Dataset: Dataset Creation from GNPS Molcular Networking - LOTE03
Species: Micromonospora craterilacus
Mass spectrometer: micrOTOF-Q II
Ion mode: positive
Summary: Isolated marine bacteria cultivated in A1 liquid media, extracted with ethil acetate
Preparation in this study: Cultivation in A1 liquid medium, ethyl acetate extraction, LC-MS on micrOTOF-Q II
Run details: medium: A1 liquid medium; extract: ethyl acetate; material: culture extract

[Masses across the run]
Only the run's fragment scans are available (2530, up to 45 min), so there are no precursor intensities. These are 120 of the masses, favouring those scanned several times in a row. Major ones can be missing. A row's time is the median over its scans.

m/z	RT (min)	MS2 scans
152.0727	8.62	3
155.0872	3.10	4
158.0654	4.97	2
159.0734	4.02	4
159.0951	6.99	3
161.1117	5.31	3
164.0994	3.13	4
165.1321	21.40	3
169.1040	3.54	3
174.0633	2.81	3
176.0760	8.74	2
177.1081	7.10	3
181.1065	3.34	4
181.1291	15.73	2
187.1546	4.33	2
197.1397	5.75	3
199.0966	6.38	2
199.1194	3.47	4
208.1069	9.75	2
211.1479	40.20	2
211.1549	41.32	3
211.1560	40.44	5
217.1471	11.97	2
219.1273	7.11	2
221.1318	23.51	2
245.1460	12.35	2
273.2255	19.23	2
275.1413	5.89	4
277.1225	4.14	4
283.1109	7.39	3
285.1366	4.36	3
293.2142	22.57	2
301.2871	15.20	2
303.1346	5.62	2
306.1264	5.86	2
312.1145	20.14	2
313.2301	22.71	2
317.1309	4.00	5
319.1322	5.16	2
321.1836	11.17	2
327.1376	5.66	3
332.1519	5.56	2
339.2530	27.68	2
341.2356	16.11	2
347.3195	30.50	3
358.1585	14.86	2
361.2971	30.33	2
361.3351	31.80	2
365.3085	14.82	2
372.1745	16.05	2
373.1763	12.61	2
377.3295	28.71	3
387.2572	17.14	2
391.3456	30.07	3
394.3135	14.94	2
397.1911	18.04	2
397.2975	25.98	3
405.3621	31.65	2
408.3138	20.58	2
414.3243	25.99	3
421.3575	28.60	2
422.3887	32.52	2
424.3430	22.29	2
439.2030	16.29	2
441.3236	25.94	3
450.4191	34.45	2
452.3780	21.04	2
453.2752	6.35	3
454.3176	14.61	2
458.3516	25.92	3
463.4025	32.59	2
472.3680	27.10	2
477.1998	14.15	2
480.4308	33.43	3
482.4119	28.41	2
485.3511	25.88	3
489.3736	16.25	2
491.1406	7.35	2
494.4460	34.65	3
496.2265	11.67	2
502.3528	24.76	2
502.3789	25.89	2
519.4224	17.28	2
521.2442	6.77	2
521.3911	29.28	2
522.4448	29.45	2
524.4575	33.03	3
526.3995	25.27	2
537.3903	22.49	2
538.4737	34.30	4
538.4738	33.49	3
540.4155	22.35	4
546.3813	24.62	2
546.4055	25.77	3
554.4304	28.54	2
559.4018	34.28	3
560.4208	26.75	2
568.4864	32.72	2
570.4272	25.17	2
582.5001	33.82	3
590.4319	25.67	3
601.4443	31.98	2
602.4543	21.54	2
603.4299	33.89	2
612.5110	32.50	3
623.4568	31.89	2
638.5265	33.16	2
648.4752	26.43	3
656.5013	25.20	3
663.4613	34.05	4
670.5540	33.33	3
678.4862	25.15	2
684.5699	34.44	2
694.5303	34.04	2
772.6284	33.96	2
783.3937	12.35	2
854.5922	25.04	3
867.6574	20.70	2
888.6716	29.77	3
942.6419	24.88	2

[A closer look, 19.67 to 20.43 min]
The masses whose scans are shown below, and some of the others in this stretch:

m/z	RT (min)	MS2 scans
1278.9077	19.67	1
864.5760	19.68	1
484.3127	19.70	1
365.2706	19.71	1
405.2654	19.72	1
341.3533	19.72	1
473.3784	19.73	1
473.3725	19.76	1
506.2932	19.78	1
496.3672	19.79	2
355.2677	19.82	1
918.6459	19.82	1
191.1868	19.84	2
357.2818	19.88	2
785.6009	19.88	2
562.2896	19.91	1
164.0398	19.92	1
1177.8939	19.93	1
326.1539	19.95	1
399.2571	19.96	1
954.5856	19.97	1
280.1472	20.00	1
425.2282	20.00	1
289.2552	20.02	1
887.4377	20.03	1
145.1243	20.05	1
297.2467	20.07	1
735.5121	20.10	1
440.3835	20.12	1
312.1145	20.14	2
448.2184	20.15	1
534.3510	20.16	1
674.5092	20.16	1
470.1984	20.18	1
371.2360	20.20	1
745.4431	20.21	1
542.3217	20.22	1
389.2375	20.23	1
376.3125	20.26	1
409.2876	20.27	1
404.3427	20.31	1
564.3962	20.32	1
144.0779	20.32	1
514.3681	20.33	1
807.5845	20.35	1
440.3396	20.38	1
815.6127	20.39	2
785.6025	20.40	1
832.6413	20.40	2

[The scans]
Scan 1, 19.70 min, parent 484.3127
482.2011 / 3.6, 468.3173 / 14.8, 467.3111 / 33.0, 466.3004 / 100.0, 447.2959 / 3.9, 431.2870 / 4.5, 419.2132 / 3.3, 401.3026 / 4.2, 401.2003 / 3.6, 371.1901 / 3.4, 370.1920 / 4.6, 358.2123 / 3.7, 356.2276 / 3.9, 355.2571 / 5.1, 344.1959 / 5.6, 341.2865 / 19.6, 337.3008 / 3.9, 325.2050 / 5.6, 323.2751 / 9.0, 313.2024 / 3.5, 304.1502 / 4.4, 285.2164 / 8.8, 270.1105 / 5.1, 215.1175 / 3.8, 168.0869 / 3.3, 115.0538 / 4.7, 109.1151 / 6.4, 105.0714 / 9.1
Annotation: [M+H]+ of C26H45NO5S; best candidate, uncertain: Taurolithocholic acid, CC(CCC(=O)NCCS(=O)(=O)O)C1CCC2C3CCC4CC(O)CCC4(C)C3CCC12C.
Ranked candidates for C26H45NO5S [M+H]+:
- 0.63 Taurolithocholic acid, CC(CCC(=O)NCCS(=O)(=O)O)C1CCC2C3CCC4CC(O)CCC4(C)C3CCC12C
- 0.37 other
Fragment ions:
- m/z 105.0714 C8H9+
- m/z 115.0538 C9H7+
- m/z 401.3026 C26H41O3+
- m/z 466.3004 C26H44NO4S+ (loss of H2O)

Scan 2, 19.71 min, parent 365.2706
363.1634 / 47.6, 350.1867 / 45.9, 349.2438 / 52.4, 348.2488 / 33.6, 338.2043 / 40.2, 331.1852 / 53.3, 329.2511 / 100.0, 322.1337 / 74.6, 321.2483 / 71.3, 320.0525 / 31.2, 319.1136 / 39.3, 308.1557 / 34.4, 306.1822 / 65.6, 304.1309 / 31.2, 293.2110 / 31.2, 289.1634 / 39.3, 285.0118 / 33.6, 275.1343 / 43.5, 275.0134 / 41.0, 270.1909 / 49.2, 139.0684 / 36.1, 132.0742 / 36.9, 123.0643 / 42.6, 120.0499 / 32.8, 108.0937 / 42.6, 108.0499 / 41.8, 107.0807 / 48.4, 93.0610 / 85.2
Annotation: Neutral losses: 2 H2O to 329.2511.

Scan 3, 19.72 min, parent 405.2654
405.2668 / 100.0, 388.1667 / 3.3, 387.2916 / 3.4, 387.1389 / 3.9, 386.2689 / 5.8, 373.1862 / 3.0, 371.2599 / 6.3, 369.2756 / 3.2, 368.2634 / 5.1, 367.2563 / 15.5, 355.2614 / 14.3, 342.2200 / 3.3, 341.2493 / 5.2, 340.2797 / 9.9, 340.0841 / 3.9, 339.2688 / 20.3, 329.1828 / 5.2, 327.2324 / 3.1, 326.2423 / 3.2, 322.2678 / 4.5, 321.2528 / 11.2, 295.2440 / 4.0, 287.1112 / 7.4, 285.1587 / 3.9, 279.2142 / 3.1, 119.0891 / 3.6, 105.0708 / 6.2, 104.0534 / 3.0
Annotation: Ion formula probably C24H37O5+.

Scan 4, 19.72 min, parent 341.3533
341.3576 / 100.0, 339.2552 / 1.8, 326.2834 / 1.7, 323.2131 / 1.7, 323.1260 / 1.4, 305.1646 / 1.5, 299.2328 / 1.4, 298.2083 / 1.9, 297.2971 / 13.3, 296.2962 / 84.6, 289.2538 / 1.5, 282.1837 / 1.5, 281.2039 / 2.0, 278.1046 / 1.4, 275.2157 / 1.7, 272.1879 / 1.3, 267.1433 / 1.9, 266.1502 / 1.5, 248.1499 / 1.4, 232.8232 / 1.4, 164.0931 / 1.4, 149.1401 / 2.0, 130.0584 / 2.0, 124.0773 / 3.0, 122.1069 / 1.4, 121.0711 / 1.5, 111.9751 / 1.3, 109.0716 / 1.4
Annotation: Neutral losses: C2H7N to 296.2962. Tentative formulas, best first: C21H45N2O+ 0.13.

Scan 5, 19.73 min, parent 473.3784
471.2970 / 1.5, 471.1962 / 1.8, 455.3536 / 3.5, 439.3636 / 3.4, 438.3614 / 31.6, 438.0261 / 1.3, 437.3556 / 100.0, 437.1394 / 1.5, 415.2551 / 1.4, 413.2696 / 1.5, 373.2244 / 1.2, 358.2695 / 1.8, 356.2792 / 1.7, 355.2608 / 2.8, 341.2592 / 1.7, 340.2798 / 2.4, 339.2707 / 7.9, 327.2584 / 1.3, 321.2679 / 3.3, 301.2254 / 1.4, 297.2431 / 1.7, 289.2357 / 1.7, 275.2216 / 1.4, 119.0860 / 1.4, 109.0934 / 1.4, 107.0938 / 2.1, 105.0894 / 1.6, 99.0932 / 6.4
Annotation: Neutral losses: 2 H2O to 437.3556. Low-mass fragments fit 99.0932 C5H11N2+. Tentative formulas, best first: C29H49N2O3+ 0.10.

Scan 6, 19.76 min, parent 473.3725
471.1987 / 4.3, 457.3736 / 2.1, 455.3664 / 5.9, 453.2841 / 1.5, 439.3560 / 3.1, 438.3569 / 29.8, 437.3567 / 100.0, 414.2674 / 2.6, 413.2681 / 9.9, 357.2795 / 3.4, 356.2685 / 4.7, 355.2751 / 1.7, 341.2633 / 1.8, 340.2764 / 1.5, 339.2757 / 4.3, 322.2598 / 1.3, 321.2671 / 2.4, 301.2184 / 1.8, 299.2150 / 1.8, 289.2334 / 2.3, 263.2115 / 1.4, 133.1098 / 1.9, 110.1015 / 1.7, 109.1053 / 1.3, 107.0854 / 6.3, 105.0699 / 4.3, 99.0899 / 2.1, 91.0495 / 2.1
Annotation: Tentative formulas, best first: C29H49N2O3+ 0.38.

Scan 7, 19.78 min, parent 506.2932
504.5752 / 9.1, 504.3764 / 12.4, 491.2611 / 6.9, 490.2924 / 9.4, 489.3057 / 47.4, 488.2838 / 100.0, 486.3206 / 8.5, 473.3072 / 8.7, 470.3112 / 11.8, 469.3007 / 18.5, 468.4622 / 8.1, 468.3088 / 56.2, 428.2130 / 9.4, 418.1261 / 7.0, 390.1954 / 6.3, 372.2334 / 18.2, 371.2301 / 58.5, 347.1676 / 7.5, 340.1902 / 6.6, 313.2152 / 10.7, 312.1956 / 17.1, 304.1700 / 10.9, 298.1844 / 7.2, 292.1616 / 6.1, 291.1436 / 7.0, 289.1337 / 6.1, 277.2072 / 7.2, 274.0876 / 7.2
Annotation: Neutral losses: H2O to 488.2838, HCl to 470.3112.

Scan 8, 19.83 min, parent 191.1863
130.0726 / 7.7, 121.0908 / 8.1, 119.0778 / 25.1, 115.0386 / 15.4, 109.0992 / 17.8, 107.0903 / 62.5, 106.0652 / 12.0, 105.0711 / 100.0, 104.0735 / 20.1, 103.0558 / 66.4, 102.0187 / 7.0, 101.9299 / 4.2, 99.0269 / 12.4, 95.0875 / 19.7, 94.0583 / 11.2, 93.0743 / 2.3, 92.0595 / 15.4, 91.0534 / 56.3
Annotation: Unassigned.

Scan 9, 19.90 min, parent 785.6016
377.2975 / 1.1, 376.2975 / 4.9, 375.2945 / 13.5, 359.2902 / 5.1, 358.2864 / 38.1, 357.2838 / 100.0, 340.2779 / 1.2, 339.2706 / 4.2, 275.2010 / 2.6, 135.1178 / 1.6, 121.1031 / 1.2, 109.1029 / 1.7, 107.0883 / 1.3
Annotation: Ion formula probably C48H81O8+. A better scan would help confirm this. Much of the strong signal is not assigned to this ion.

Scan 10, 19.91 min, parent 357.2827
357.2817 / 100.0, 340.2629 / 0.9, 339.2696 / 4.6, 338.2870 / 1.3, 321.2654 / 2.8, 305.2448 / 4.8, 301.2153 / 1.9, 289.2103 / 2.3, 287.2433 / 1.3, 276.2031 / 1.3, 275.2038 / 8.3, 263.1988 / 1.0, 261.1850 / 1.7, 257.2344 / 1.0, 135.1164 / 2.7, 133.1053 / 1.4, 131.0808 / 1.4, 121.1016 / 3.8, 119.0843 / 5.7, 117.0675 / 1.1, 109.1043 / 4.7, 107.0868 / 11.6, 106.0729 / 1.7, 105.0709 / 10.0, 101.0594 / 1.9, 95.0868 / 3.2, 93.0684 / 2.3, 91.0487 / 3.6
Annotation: Ion formula probably C24H37O2+.
Fragment ions:
- m/z 93.0684 C7H9+
- m/z 95.0868 C7H11+
- m/z 101.0594 C5H9O2+
- m/z 105.0709 C8H9+
- m/z 107.0868 C8H11+
- m/z 119.0843 C9H11+
- m/z 121.1016 C9H13+
- m/z 135.1164 C10H15+
- m/z 261.1850 C17H25O2+ (loss of C7H12)
- m/z 263.1988 C17H27O2+ (loss of C7H10)
- m/z 275.2038 C18H27O2+ (loss of C6H10)
- m/z 301.2153 C20H29O2+ (loss of C4H8)
- m/z 305.2448 C20H33O2+ (loss of C4H4)
- m/z 339.2696 C24H35O+ (loss of H2O)
- m/z 357.2817 C24H37O2+ precursor

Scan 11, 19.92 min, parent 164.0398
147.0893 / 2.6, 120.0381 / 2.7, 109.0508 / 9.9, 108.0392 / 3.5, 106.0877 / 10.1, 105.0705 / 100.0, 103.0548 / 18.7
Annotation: Unassigned.

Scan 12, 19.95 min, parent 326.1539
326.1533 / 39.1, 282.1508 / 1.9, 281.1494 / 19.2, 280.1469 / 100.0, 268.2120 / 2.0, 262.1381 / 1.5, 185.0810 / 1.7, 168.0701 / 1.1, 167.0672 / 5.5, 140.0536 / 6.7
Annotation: Ion C18H20N3O3+, likely [M+H]+ of C18H19N3O3; structure open.
Ranked candidates for C18H19N3O3 [M+H]+:
- 0.09 CC(C)CC(NC(=O)c1cc2c(cn1)[nH]c1ccccc12)C(=O)O
- 0.05 CCC(C)C(NC(=O)c1cc2c(cn1)[nH]c1ccccc12)C(=O)O
- 0.86 other
Fragment ions:
- m/z 280.1469 C17H18N3O+ (loss of CH2O2)
- m/z 326.1533 C18H20N3O3+ precursor

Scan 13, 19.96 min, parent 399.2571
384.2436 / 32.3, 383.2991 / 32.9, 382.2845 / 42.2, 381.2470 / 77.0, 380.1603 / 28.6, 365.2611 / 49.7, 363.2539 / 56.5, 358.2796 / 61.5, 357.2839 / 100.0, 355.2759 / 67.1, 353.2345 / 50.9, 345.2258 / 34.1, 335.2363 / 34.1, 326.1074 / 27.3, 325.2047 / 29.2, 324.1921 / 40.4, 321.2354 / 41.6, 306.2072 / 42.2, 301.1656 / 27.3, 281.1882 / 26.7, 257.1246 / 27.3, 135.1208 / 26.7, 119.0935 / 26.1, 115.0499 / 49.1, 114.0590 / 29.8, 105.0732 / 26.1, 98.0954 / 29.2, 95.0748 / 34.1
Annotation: Neutral losses: H2O to 381.2470, 3 H2O to 345.2258. Low-mass fragments fit 98.0954 C6H12N+.

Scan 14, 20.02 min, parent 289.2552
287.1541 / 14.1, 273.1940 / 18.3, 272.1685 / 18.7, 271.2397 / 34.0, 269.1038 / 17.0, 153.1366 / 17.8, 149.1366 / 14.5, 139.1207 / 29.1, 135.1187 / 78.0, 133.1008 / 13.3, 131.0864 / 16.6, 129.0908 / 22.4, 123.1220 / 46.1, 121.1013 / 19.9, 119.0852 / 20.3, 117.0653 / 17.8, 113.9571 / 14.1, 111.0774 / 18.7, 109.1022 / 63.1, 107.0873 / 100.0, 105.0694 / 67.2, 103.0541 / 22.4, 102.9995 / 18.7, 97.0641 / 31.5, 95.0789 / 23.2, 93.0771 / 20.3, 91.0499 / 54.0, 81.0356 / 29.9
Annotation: Tentative formulas, best first: C20H33O+ 0.55. If C20H33O+: peaks explained: 271.2397 C20H31+, 135.1187 C10H15+, 133.1008 C10H13+, 131.0864 C10H11+, 121.1013 C9H13+, 119.0852 C9H11+, 109.1022 C8H13+, 107.0873 C8H11+, 105.0694 C8H9+, 103.0541 C8H7+, 97.0641 C6H9O+.

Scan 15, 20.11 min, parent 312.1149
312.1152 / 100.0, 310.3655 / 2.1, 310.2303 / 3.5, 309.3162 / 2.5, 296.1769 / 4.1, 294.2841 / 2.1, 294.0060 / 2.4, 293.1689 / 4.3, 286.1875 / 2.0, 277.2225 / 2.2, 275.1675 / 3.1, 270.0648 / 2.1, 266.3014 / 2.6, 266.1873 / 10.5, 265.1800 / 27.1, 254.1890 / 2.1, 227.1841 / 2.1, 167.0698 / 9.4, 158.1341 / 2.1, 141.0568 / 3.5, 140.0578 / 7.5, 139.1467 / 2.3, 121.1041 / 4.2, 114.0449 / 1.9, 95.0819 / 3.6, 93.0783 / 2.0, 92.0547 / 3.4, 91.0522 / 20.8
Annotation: Unknown.

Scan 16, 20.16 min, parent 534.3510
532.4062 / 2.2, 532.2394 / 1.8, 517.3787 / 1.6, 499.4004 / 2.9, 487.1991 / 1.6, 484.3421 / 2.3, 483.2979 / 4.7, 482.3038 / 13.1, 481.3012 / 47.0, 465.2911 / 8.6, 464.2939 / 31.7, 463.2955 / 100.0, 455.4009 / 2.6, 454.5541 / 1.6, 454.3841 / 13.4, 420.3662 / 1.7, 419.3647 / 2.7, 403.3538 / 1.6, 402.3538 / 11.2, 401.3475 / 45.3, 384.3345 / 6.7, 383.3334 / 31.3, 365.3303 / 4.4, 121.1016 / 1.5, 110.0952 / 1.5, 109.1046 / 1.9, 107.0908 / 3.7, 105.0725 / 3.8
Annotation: Ion formula probably C27H52NO7S+. A better scan would help confirm this.
Fragment ions:
- m/z 383.3334 C24H47OS+
- m/z 401.3475 C24H49O2S+
- m/z 465.2911 C23H45O7S+ (loss of C4H7N)
- m/z 481.3012 C27H45O5S+ (loss of 2 H2O + NH3)

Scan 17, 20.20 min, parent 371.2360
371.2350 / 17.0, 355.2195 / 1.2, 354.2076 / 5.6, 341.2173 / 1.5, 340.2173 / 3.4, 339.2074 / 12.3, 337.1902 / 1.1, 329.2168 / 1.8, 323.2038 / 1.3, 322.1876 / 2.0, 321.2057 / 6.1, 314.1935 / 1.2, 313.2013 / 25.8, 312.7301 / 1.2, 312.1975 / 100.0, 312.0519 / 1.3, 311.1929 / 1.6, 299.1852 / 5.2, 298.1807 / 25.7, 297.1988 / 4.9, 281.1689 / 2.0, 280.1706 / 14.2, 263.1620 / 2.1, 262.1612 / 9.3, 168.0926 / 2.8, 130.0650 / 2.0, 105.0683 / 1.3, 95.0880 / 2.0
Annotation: Neutral losses: CH4O to 339.2074, C3H9NO2 to 280.1706. Tentative formulas, best first: C22H31N2O3+ 0.46.

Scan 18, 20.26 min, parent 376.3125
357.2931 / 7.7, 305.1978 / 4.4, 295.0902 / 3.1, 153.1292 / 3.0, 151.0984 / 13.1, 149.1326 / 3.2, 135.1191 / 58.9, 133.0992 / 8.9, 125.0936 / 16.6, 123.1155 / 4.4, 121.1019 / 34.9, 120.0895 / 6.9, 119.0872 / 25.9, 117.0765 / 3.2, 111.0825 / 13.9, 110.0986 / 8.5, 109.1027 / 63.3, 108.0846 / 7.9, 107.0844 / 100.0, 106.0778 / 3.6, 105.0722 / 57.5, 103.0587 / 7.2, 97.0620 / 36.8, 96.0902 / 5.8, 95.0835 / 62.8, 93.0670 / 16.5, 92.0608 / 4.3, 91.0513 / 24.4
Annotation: Low-mass fragments fit 121.1019 C9H13+, 109.1027 C8H13+.

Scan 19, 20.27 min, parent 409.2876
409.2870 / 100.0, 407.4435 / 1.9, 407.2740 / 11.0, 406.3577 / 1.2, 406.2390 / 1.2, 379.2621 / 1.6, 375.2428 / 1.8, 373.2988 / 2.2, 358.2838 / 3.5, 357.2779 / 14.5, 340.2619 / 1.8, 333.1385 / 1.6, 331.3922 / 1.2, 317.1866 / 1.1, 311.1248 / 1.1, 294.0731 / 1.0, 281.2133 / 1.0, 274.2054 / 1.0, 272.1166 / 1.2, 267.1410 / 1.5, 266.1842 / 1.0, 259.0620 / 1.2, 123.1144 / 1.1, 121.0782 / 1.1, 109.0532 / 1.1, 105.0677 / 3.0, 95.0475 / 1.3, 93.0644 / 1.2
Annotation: Tentative formulas, best first: C26H37N2O2+ 0.16.

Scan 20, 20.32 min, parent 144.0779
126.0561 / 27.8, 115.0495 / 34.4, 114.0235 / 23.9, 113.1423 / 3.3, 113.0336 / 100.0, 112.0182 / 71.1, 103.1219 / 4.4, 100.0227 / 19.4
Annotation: Ion formula probably C5H10N3O2+. Much of the strong signal is not assigned to this ion.

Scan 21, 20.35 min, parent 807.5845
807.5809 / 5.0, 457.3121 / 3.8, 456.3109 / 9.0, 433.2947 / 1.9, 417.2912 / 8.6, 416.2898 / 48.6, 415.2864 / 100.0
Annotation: Composition C48H80NaO8+; not identified further. Class: Steroids and steroid derivatives.

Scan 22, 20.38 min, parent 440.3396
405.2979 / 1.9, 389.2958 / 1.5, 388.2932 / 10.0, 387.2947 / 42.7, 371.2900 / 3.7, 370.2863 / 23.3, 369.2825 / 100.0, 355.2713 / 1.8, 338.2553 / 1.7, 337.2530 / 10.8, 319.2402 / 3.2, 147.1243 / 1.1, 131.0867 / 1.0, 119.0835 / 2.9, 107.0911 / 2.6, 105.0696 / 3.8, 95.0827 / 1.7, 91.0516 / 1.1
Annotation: Composition C25H46NO5+; not identified further. Class: Steroids and steroid derivatives.
Fragment ions:
- m/z 337.2530 C24H33O+
- m/z 369.2825 C25H37O2+

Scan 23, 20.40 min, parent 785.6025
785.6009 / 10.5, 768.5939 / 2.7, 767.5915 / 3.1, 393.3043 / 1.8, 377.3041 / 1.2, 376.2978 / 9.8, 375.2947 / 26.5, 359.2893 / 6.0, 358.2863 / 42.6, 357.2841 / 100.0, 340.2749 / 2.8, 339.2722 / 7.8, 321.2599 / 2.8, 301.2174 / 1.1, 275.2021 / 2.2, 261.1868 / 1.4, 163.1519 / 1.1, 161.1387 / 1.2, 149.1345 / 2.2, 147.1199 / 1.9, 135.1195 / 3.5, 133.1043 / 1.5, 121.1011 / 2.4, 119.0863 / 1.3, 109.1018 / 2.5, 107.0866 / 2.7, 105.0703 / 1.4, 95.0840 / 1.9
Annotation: Composition C48H81O8+; not identified further. Much of the strong signal is not assigned to this ion.

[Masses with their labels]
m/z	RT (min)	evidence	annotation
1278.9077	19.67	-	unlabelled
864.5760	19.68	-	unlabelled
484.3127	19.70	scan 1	tentatively Taurolithocholic acid, C26H45NO5S [M+H]+
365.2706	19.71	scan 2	unlabelled
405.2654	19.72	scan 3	tentatively C24H37O5+
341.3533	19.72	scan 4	unlabelled
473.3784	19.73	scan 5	unlabelled
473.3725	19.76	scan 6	unlabelled
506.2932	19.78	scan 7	unlabelled
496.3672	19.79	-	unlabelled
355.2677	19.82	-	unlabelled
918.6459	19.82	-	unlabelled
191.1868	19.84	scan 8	unlabelled
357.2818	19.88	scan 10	tentatively C24H37O2+
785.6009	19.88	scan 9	tentatively C48H81O8+ (the spectrum may be mixed)
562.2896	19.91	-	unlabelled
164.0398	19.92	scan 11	unlabelled
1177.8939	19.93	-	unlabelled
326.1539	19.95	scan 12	probably C18H19N3O3 [M+H]+
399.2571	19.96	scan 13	unlabelled
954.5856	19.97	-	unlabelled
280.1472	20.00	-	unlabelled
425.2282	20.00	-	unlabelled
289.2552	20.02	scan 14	unlabelled
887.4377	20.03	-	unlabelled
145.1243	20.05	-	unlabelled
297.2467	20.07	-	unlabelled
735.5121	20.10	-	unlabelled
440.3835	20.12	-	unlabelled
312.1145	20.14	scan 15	unlabelled
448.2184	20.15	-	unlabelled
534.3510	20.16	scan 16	tentatively C27H52NO7S+
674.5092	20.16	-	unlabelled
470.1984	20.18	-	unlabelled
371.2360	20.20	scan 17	unlabelled
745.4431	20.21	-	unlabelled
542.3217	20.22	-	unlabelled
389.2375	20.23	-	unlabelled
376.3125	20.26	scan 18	unlabelled
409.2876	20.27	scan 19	unlabelled
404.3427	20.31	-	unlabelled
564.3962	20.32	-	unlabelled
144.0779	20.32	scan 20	tentatively C5H10N3O2+ (the spectrum may be mixed)
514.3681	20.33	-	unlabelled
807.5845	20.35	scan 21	C48H80NaO8+
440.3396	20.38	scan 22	C25H46NO5+
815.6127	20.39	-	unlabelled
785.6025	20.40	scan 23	probably C48H81O8+ (the spectrum may be mixed)
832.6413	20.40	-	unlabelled